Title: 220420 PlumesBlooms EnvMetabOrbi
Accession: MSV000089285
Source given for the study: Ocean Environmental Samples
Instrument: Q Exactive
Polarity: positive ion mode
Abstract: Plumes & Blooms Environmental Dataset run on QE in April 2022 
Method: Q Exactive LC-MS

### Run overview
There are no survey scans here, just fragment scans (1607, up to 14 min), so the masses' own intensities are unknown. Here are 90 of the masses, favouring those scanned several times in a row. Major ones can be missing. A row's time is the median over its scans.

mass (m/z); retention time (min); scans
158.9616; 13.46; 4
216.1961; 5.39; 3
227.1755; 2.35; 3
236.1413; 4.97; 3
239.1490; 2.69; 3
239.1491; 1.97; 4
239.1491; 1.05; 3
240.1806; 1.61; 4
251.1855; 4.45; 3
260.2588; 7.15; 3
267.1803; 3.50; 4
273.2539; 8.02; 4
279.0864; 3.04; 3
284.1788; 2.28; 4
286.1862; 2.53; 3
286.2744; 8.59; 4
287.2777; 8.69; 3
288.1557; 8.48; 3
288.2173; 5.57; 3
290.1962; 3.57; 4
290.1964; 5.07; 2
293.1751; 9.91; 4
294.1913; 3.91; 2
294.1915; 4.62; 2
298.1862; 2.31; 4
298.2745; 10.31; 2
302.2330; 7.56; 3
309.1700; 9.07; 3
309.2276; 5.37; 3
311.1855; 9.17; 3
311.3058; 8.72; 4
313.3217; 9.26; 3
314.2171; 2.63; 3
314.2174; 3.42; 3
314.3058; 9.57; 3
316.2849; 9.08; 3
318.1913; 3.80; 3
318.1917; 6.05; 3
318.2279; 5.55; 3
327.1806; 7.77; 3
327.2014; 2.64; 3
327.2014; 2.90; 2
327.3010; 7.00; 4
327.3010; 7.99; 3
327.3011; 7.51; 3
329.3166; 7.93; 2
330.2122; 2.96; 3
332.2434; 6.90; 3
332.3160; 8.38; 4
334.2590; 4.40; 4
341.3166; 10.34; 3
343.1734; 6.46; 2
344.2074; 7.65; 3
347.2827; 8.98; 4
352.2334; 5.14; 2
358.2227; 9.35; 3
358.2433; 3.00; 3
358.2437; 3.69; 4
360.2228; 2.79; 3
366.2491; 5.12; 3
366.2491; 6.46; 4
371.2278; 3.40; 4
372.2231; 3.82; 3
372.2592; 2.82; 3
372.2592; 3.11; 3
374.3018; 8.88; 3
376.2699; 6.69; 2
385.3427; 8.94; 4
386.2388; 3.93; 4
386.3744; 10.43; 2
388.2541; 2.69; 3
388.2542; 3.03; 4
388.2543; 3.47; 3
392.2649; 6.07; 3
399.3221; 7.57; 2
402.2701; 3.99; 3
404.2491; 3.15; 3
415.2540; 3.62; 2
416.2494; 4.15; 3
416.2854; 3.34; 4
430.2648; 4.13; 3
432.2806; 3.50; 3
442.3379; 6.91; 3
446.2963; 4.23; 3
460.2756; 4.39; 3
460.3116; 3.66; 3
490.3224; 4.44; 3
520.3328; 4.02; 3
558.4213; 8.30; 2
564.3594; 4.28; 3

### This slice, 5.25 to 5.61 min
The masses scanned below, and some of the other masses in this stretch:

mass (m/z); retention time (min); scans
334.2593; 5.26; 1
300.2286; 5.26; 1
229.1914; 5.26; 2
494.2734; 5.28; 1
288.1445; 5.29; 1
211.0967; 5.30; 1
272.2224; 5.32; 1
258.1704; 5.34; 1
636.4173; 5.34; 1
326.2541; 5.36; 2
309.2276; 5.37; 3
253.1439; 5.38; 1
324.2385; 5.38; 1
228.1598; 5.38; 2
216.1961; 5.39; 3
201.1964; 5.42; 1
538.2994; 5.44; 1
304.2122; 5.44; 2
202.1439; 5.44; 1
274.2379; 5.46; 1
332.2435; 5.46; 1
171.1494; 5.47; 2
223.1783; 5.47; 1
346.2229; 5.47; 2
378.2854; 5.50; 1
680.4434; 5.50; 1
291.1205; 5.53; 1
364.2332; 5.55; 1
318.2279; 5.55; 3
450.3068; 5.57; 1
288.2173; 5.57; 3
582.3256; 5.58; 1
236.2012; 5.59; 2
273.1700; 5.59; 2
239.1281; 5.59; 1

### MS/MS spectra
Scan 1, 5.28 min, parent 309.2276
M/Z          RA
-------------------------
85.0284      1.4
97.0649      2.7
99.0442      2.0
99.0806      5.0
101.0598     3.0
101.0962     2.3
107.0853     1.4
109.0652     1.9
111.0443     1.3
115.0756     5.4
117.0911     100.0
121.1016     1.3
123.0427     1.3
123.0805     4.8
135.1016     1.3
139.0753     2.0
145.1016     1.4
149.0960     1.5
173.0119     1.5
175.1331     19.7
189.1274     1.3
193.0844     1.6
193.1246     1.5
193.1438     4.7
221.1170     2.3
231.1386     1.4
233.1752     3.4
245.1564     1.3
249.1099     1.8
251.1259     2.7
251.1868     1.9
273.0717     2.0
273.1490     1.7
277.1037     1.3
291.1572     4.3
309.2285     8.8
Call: Ion C15H33O6+, likely [M+H]+ of C15H32O6; structure open. Likely class: Organooxygen compounds.
Structure candidates for C15H32O6 [M+H]+, most likely first:
- PPG (5), CC(O)COC(C)COC(C)COC(C)COC(C)CO: 0.19
- OCCCOCCCOCCCOCCCOCCCO: 0.10
- CC(O)COCC(C)OC(C)COCC(C)OC(C)CO: 0.08
- CC(O)COC(C)COCC(C)OCC(C)OCC(C)O: 0.05
- CC(O)COCC(C)OCC(C)OCC(C)OCC(C)O (in silico): 0.03
- something else: 0.55
Assigned peaks:
- 309.2285 = C15H33O6+ (precursor)
- 193.1438 = C9H21O4+
- 175.1331 = C9H19O3+
- 123.0805 = C8H11O+
- 117.0911 = C6H13O2+
- 115.0756 = C6H11O2+
- 99.0806 = C6H11O+

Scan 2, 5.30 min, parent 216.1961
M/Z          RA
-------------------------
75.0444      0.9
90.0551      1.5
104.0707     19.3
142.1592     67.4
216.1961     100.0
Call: Ion C12H26NO2+, likely [M+H]+ of C12H25NO2; structure open. Likely class: Carboxylic acids and derivatives.
Assigned peaks:
- 216.1961 = C12H26NO2+ (precursor)
- 142.1592 = C9H20N+ (loss of C3H6O2)
- 104.0707 = C4H10NO2+

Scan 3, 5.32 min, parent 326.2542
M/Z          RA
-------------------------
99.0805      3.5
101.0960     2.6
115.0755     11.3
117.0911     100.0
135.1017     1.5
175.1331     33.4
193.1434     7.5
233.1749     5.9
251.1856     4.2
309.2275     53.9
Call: Elutes with scan 1, and the two masses fit one molecule, C15H32O6, as [M+H]+ there and [M+NH4]+ here. Tentatively PPG (5), CC(O)COC(C)COC(C)COC(C)COC(C)CO or a related isomer (C15H32O6, [M+NH4]+). Likely class: Organooxygen compounds.
Structure candidates for C15H32O6 [M+NH4]+, most likely first:
- PPG (5), CC(O)COC(C)COC(C)COC(C)COC(C)CO: 0.33
- OCCCOCCCOCCCOCCCOCCCO: 0.22
- CC(O)COCC(C)OCC(C)OCC(C)OCC(C)O (in silico): 0.06
- CC(O)COC(C)COCC(C)OCC(C)OCC(C)O: 0.04
- CC(O)COCC(C)OC(C)COCC(C)OC(C)CO: 0.03
- something else: 0.32
Assigned peaks:
- 309.2275 = C15H33O6+ (loss of NH3)
- 251.1856 = C12H27O5+ (loss of C3H9NO)
- 233.1749 = C12H25O4+
- 193.1434 = C9H21O4+
- 175.1331 = C9H19O3+
- 117.0911 = C6H13O2+
- 115.0755 = C6H11O2+

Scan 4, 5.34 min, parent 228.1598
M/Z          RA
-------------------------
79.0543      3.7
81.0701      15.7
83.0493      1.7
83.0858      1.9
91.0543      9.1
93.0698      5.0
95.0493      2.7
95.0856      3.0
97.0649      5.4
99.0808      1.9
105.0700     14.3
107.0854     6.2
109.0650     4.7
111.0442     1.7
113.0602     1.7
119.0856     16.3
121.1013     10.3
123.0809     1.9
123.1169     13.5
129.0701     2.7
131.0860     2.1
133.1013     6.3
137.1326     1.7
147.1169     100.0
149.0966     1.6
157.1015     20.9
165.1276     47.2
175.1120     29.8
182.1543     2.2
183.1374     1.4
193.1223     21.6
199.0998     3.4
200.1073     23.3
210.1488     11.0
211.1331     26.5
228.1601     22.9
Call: Level 3: related to the [M+H]+ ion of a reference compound, NC(CCCCCC(=O)O)CCCCC(=O)O, with -H2O (-18.0106 Da). Ion formula C12H22NO3+. Most simply water lost: an anhydro form, or an in-source dehydration ion of the same compound, position undetermined. The link is tentative.
Assigned peaks:
- 228.1601 = C12H22NO3+ (precursor)
- 211.1331 = C12H19O3+ (loss of NH3)
- 193.1223 = C12H17O2+ (loss of H2O + NH3)
- 175.1120 = C12H15O+ (loss of 2 H2O + NH3)
- 165.1276 = C11H17O+ (loss of CH5NO2)
- 157.1015 = C12H13+
- 149.0966 = C10H13O+
- 147.1169 = C11H15+
- 133.1013 = C10H13+
- 131.0860 = C10H11+
- 129.0701 = C10H9+
- 123.1169 = C9H15+
- 121.1013 = C9H13+
- 119.0856 = C9H11+
- 113.0602 = C6H9O2+
- 111.0442 = C6H7O2+
- 109.0650 = C7H9O+
- 107.0854 = C8H11+
- 105.0700 = C8H9+
- 99.0808 = C6H11O+
- 97.0649 = C6H9O+
- 95.0856 = C7H11+
- 95.0493 = C6H7O+
- 93.0698 = C7H9+
- 91.0543 = C7H7+
- 83.0858 = C6H11+
- 83.0493 = C5H7O+
- 81.0701 = C6H9+
- 79.0543 = C6H7+

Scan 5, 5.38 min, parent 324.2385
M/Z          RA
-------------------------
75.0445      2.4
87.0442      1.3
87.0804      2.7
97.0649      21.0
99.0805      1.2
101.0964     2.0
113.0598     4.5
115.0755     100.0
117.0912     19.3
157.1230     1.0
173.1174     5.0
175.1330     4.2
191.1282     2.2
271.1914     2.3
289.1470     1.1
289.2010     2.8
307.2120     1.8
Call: Ion C15H34NO6+, likely [M+NH4]+ of C15H30O6; structure open.
Assigned peaks:
- 175.1330 = C9H19O3+
- 173.1174 = C9H17O3+
- 117.0912 = C6H13O2+
- 115.0755 = C6H11O2+
- 113.0598 = C6H9O2+
- 97.0649 = C6H9O+

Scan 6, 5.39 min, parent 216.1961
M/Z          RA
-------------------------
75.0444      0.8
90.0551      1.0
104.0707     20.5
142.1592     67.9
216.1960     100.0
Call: Ion C12H26NO2+, likely [M+H]+ of C12H25NO2; structure open. Likely class: Carboxylic acids and derivatives.
Assigned peaks:
- 216.1960 = C12H26NO2+ (precursor)
- 142.1592 = C9H20N+ (loss of C3H6O2)
- 104.0707 = C4H10NO2+

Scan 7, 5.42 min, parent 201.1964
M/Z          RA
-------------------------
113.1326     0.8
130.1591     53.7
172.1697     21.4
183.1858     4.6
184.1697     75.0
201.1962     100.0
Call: Tentatively 3-amino-N-octylpropanamide, CCCCCCCCNC(=O)CCN or a related isomer (C11H24N2O, [M+H]+). Likely class: Carboxylic acids and derivatives.
Structure candidates for C11H24N2O [M+H]+, most likely first:
- 3-amino-N-octylpropanamide, CCCCCCCCNC(=O)CCN: 0.46
- something else: 0.54
Assigned peaks:
- 201.1962 = C11H25N2O+ (precursor)
- 184.1697 = C11H22NO+ (loss of NH3)
- 183.1858 = C11H23N2+ (loss of H2O)
- 172.1697 = C10H22NO+ (loss of CH3N)
- 130.1591 = C8H20N+ (loss of C3H5NO)

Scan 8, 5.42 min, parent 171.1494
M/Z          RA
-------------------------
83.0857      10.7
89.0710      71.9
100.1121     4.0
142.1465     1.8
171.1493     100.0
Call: Ion C9H19N2O+, likely [M+H]+ of C9H18N2O; structure open.
Structure candidates for C9H18N2O [M+H]+, most likely first:
- 2-amino-N-cyclohexylpropanamide, CC(N)C(=O)NC1CCCCC1: 0.08
- 2-(methylamino)-N-(1-methylcyclopentyl)acetamide, CNCC(=O)NC1(C)CCCC1: 0.04
- 1-Cyclohexyl-3-ethylurea, CCNC(=O)NC1CCCCC1: 0.04
- something else: 0.84
Assigned peaks:
- 171.1493 = C9H19N2O+ (precursor)
- 100.1121 = C6H14N+ (loss of C3H5NO)
- 89.0710 = C3H9N2O+ (loss of C6H10)
- 83.0857 = C6H11+ (loss of C3H8N2O)

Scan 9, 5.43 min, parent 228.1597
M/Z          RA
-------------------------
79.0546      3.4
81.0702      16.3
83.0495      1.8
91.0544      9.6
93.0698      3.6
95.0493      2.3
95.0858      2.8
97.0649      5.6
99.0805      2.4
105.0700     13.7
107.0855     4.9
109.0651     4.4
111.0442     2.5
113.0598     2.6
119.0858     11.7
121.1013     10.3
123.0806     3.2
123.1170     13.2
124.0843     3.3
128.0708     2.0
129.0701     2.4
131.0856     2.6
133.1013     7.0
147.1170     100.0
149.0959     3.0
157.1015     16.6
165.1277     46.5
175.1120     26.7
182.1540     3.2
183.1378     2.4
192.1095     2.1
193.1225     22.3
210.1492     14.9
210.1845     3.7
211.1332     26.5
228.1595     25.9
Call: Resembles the [M+H]+ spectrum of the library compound (NC(CCCCCC(=O)O)CCCCC(=O)O, m/z 246.1700); the precursor differs by -H2O. That gives C12H22NO3+. Most simply water lost: an anhydro form, or an in-source dehydration ion of the same compound, position undetermined. The formula is firmer than the structure.
Assigned peaks:
- 228.1595 = C12H22NO3+ (precursor)
- 211.1332 = C12H19O3+ (loss of NH3)
- 193.1225 = C12H17O2+ (loss of H2O + NH3)
- 175.1120 = C12H15O+ (loss of 2 H2O + NH3)
- 165.1277 = C11H17O+ (loss of CH5NO2)
- 157.1015 = C12H13+
- 149.0959 = C10H13O+
- 147.1170 = C11H15+
- 133.1013 = C10H13+
- 131.0856 = C10H11+
- 129.0701 = C10H9+
- 123.1170 = C9H15+
- 121.1013 = C9H13+
- 119.0858 = C9H11+
- 113.0598 = C6H9O2+
- 111.0442 = C6H7O2+
- 109.0651 = C7H9O+
- 107.0855 = C8H11+
- 105.0700 = C8H9+
- 99.0805 = C6H11O+
- 97.0649 = C6H9O+
- 95.0858 = C7H11+
- 95.0493 = C6H7O+
- 93.0698 = C7H9+
- 91.0544 = C7H7+
- 83.0495 = C5H7O+
- 81.0702 = C6H9+
- 79.0546 = C6H7+

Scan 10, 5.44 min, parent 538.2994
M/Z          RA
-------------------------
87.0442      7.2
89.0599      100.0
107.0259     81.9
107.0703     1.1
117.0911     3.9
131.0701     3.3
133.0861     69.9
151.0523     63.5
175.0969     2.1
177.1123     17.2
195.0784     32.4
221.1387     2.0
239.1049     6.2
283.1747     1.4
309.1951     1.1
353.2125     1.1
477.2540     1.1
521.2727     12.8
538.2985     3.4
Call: Ion C22H49ClNO11+, likely [M+NH4]+ of C22H45ClO11; structure open. Likely class: Organooxygen compounds.
Structure candidates for C22H45ClO11 [M+NH4]+, most likely first:
- OCCOCCOCCOCCOCCOCCOCCOCCOCCOCCOCCCl: 0.46
- something else: 0.54
Assigned peaks:
- 538.2985 = C22H49ClNO11+ (precursor)
- 521.2727 = C22H46ClO11+ (loss of NH3)
- 239.1049 = C10H20ClO4+
- 195.0784 = C8H16ClO3+
- 177.1123 = C8H17O4+
- 151.0523 = C6H12ClO2+
- 133.0861 = C6H13O3+
- 107.0259 = C4H8ClO+
- 89.0599 = C4H9O2+
- 87.0442 = C4H7O2+

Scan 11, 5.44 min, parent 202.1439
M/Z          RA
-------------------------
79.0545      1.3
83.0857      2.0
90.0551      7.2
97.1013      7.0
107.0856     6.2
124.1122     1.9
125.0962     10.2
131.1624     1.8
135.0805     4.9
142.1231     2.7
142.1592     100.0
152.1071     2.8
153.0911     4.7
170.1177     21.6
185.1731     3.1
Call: Ion formula C10H20NO3+; adduct and structure open.
Structure candidates for C10H19NO3 [M+H]+, most likely first:
- methyl 9-amino-9-oxononanoate, COC(=O)CCCCCCCC(N)=O: 0.43
- something else: 0.57
Assigned peaks:
- 170.1177 = C9H16NO2+ (loss of CH4O)
- 153.0911 = C9H13O2+
- 135.0805 = C9H11O+
- 125.0962 = C8H13O+ (loss of C2H7NO2)
- 107.0856 = C8H11+
- 97.1013 = C7H13+
- 90.0551 = C3H8NO2+

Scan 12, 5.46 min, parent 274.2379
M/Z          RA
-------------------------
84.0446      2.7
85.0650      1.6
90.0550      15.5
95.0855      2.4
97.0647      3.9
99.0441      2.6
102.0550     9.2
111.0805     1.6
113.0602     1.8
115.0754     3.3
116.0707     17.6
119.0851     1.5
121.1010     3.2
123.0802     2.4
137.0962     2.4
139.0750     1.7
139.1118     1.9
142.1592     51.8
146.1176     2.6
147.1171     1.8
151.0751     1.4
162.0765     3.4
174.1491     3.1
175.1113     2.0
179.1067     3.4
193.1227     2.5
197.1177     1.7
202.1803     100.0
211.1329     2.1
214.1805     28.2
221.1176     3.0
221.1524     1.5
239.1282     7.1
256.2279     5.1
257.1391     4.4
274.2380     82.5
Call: Best ion formula, uncertain: C15H32NO3+.
Assigned peaks:
- 274.2380 = C15H32NO3+ (precursor)
- 256.2279 = C15H30NO2+ (loss of H2O)
- 214.1805 = C12H24NO2+ (loss of C3H8O)
- 202.1803 = C11H24NO2+ (loss of C4H8O)
- 142.1592 = C9H20N+
- 116.0707 = C5H10NO2+
- 102.0550 = C4H8NO2+
- 90.0550 = C3H8NO2+

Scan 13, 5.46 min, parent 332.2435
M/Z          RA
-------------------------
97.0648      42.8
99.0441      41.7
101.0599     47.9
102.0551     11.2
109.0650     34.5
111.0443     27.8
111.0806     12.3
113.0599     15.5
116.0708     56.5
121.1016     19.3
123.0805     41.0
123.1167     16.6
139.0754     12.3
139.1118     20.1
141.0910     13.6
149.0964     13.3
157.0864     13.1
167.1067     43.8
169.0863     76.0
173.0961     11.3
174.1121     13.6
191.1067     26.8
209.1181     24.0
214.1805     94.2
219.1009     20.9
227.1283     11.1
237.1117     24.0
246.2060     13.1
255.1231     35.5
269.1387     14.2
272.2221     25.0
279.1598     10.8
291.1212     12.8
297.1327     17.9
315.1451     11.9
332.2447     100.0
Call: Best ion formula, uncertain: C17H34NO5+.
Assigned peaks:
- 332.2447 = C17H34NO5+ (precursor)
- 272.2221 = C15H30NO3+ (loss of C2H4O2)
- 246.2060 = C13H28NO3+ (loss of C4H6O2)
- 214.1805 = C12H24NO2+
- 174.1121 = C8H16NO3+
- 173.0961 = C12H13O+
- 169.0863 = C9H13O3+
- 167.1067 = C10H15O2+
- 157.0864 = C8H13O3+
- 149.0964 = C10H13O+
- 141.0910 = C8H13O2+
- 139.1118 = C9H15O+
- 139.0754 = C8H11O2+
- 123.1167 = C9H15+
- 123.0805 = C8H11O+
- 121.1016 = C9H13+
- 116.0708 = C5H10NO2+
- 113.0599 = C6H9O2+
- 111.0806 = C7H11O+
- 111.0443 = C6H7O2+
- 109.0650 = C7H9O+
- 102.0551 = C4H8NO2+
- 101.0599 = C5H9O2+
- 99.0441 = C5H7O2+
- 97.0648 = C6H9O+

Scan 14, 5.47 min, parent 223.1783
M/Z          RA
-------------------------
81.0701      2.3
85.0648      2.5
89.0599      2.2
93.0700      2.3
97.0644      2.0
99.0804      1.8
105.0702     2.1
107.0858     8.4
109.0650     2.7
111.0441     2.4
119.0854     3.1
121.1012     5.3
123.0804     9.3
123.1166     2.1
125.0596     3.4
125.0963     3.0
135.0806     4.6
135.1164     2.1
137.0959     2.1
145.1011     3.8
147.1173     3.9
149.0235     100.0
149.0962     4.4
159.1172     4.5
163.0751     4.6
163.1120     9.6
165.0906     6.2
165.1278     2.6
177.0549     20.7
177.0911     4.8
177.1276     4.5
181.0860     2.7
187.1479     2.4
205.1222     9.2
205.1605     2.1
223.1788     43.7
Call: Elutes with scan 7, and the two masses fit one molecule, C11H24N2O, as [M+H]+ there and [M+Na]+ here. The ion is then C11H24N2NaO+.

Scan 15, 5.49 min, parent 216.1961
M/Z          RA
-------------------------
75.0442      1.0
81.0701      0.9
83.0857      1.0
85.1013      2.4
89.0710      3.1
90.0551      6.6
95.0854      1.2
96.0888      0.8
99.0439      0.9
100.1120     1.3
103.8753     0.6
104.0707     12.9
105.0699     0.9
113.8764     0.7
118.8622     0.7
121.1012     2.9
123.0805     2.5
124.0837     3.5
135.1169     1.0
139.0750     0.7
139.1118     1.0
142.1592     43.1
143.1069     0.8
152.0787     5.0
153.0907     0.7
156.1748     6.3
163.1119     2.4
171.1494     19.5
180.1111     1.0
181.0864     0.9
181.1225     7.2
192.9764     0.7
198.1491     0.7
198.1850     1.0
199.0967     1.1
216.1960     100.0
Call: Ion C12H26NO2+, likely [M+H]+ of C12H25NO2; structure open. Likely class: Carboxylic acids and derivatives. This scan alone may not settle the call.
Assigned peaks:
- 216.1960 = C12H26NO2+ (precursor)
- 156.1748 = C10H22N+ (loss of C2H4O2)
- 142.1592 = C9H20N+ (loss of C3H6O2)
- 121.1012 = C9H13+
- 104.0707 = C4H10NO2+
- 90.0551 = C3H8NO2+
- 85.1013 = C6H13+

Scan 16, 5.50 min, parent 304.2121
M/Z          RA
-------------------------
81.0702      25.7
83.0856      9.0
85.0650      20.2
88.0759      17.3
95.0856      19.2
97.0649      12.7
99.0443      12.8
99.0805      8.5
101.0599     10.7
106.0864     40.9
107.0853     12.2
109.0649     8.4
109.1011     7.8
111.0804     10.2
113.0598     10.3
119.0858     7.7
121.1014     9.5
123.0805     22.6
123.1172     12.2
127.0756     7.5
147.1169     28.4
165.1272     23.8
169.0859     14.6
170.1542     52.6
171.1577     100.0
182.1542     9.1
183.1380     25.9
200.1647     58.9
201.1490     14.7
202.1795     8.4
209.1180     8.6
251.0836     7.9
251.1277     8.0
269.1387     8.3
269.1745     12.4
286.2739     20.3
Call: Ion formula C15H30NO5+; adduct and structure open. This scan alone may not settle the call.
Assigned peaks:
- 269.1745 = C15H25O4+ (loss of H2O + NH3)
- 209.1180 = C12H17O3+
- 202.1795 = C11H24NO2+
- 201.1490 = C11H21O3+
- 200.1647 = C11H22NO2+
- 183.1380 = C11H19O2+
- 182.1542 = C11H20NO+
- 170.1542 = C10H20NO+
- 165.1272 = C11H17O+
- 147.1169 = C11H15+
- 127.0756 = C7H11O2+
- 123.1172 = C9H15+
- 123.0805 = C8H11O+
- 121.1014 = C9H13+
- 119.0858 = C9H11+
- 113.0598 = C6H9O2+
- 111.0804 = C7H11O+
- 109.1011 = C8H13+
- 109.0649 = C7H9O+
- 107.0853 = C8H11+
- 101.0599 = C5H9O2+
- 99.0805 = C6H11O+
- 99.0443 = C5H7O2+
- 97.0649 = C6H9O+
- 95.0856 = C7H11+
- 85.0650 = C5H9O+
- 83.0856 = C6H11+
- 81.0702 = C6H9+

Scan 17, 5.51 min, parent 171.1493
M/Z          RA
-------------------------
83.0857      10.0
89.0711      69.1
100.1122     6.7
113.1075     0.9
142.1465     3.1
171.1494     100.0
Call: Ion C9H19N2O+, likely [M+H]+ of C9H18N2O; structure open.
Structure candidates for C9H18N2O [M+H]+, most likely first:
- 2-amino-N-cyclohexylpropanamide, CC(N)C(=O)NC1CCCCC1: 0.08
- 2-(methylamino)-N-(1-methylcyclopentyl)acetamide, CNCC(=O)NC1(C)CCCC1: 0.04
- 1-Cyclohexyl-3-ethylurea, CCNC(=O)NC1CCCCC1: 0.04
- something else: 0.84
Assigned peaks:
- 171.1494 = C9H19N2O+ (precursor)
- 100.1122 = C6H14N+ (loss of C3H5NO)
- 89.0711 = C3H9N2O+ (loss of C6H10)
- 83.0857 = C6H11+ (loss of C3H8N2O)

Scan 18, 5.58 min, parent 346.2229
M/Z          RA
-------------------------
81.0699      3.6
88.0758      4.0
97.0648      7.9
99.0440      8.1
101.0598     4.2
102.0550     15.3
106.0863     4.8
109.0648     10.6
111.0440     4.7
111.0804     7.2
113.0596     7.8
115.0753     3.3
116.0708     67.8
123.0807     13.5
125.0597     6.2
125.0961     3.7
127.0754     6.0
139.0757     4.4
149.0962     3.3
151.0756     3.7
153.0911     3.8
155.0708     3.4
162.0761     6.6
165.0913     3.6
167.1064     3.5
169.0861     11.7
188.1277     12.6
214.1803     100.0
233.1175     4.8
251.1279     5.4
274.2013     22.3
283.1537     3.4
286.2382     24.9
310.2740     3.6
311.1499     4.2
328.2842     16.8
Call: Ion C17H32NO6+, likely [M+H]+ of C17H31NO6; structure open.
Assigned peaks:
- 274.2013 = C14H28NO4+ (loss of C3H4O2)
- 251.1279 = C14H19O4+
- 233.1175 = C14H17O3+
- 214.1803 = C12H24NO2+
- 188.1277 = C9H18NO3+
- 169.0861 = C9H13O3+
- 162.0761 = C6H12NO4+
- 139.0757 = C8H11O2+
- 127.0754 = C7H11O2+
- 125.0597 = C7H9O2+
- 123.0807 = C8H11O+
- 116.0708 = C5H10NO2+
- 113.0596 = C6H9O2+
- 111.0804 = C7H11O+
- 111.0440 = C6H7O2+
- 109.0648 = C7H9O+
- 106.0863 = C4H12NO2+
- 102.0550 = C4H8NO2+
- 101.0598 = C5H9O2+
- 99.0440 = C5H7O2+
- 97.0648 = C6H9O+

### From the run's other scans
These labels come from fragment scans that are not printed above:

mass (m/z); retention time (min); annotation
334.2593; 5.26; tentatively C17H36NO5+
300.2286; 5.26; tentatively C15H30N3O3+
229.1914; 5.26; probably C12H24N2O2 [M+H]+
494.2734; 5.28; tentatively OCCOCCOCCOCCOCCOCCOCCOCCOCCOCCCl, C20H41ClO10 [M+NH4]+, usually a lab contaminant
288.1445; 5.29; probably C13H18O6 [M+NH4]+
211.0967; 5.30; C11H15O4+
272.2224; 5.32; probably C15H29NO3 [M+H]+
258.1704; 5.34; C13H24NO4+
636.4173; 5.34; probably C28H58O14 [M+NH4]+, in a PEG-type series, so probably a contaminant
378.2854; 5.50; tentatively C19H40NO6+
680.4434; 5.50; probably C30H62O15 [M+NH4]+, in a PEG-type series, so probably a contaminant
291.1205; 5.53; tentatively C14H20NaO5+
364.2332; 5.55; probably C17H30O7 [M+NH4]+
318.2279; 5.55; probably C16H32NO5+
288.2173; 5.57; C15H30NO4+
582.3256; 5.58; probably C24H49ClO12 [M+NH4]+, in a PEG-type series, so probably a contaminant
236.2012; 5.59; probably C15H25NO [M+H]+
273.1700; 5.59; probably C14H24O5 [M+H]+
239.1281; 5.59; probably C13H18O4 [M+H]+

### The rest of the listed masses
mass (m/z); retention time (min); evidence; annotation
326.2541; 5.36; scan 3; tentatively PPG (5) or an isomer, C15H32O6 [M+NH4]+, usually a lab contaminant
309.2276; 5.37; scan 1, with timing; probably [M+H]+ of the molecule that gives 326.2541 (tentatively PPG (5) or an isomer), usually a lab contaminant
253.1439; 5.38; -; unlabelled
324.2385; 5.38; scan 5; probably C15H30O6 [M+NH4]+
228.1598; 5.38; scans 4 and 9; C12H22NO3+
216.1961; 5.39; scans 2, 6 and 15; probably C12H25NO2 [M+H]+
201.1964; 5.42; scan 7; tentatively 3-amino-N-octylpropanamide or an isomer, C11H24N2O [M+H]+
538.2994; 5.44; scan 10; probably C22H45ClO11 [M+NH4]+, in a PEG-type series, so probably a contaminant
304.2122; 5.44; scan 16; probably C15H30NO5+
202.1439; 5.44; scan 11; C10H20NO3+
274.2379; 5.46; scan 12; tentatively C15H32NO3+
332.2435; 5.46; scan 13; tentatively C17H34NO5+
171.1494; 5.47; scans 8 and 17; probably C9H18N2O [M+H]+
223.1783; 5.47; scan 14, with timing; probably [M+Na]+ of the molecule that gives 201.1964 (tentatively 3-amino-N-octylpropanamide or an isomer)
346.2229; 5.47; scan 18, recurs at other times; probably C17H31NO6 [M+H]+ (perhaps background, or a peak's tail)
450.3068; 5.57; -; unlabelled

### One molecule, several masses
- At 5.36 min, 2 masses probably come from one molecule, tentatively PPG (5) or an isomer (C15H32O6), usually a lab contaminant: 326.2541 [M+NH4]+ and 309.2276 [M+H]+.
- At 5.42 min, 2 masses probably come from one molecule, tentatively 3-amino-N-octylpropanamide or an isomer (C11H24N2O): 201.1964 [M+H]+ and 223.1783 [M+Na]+.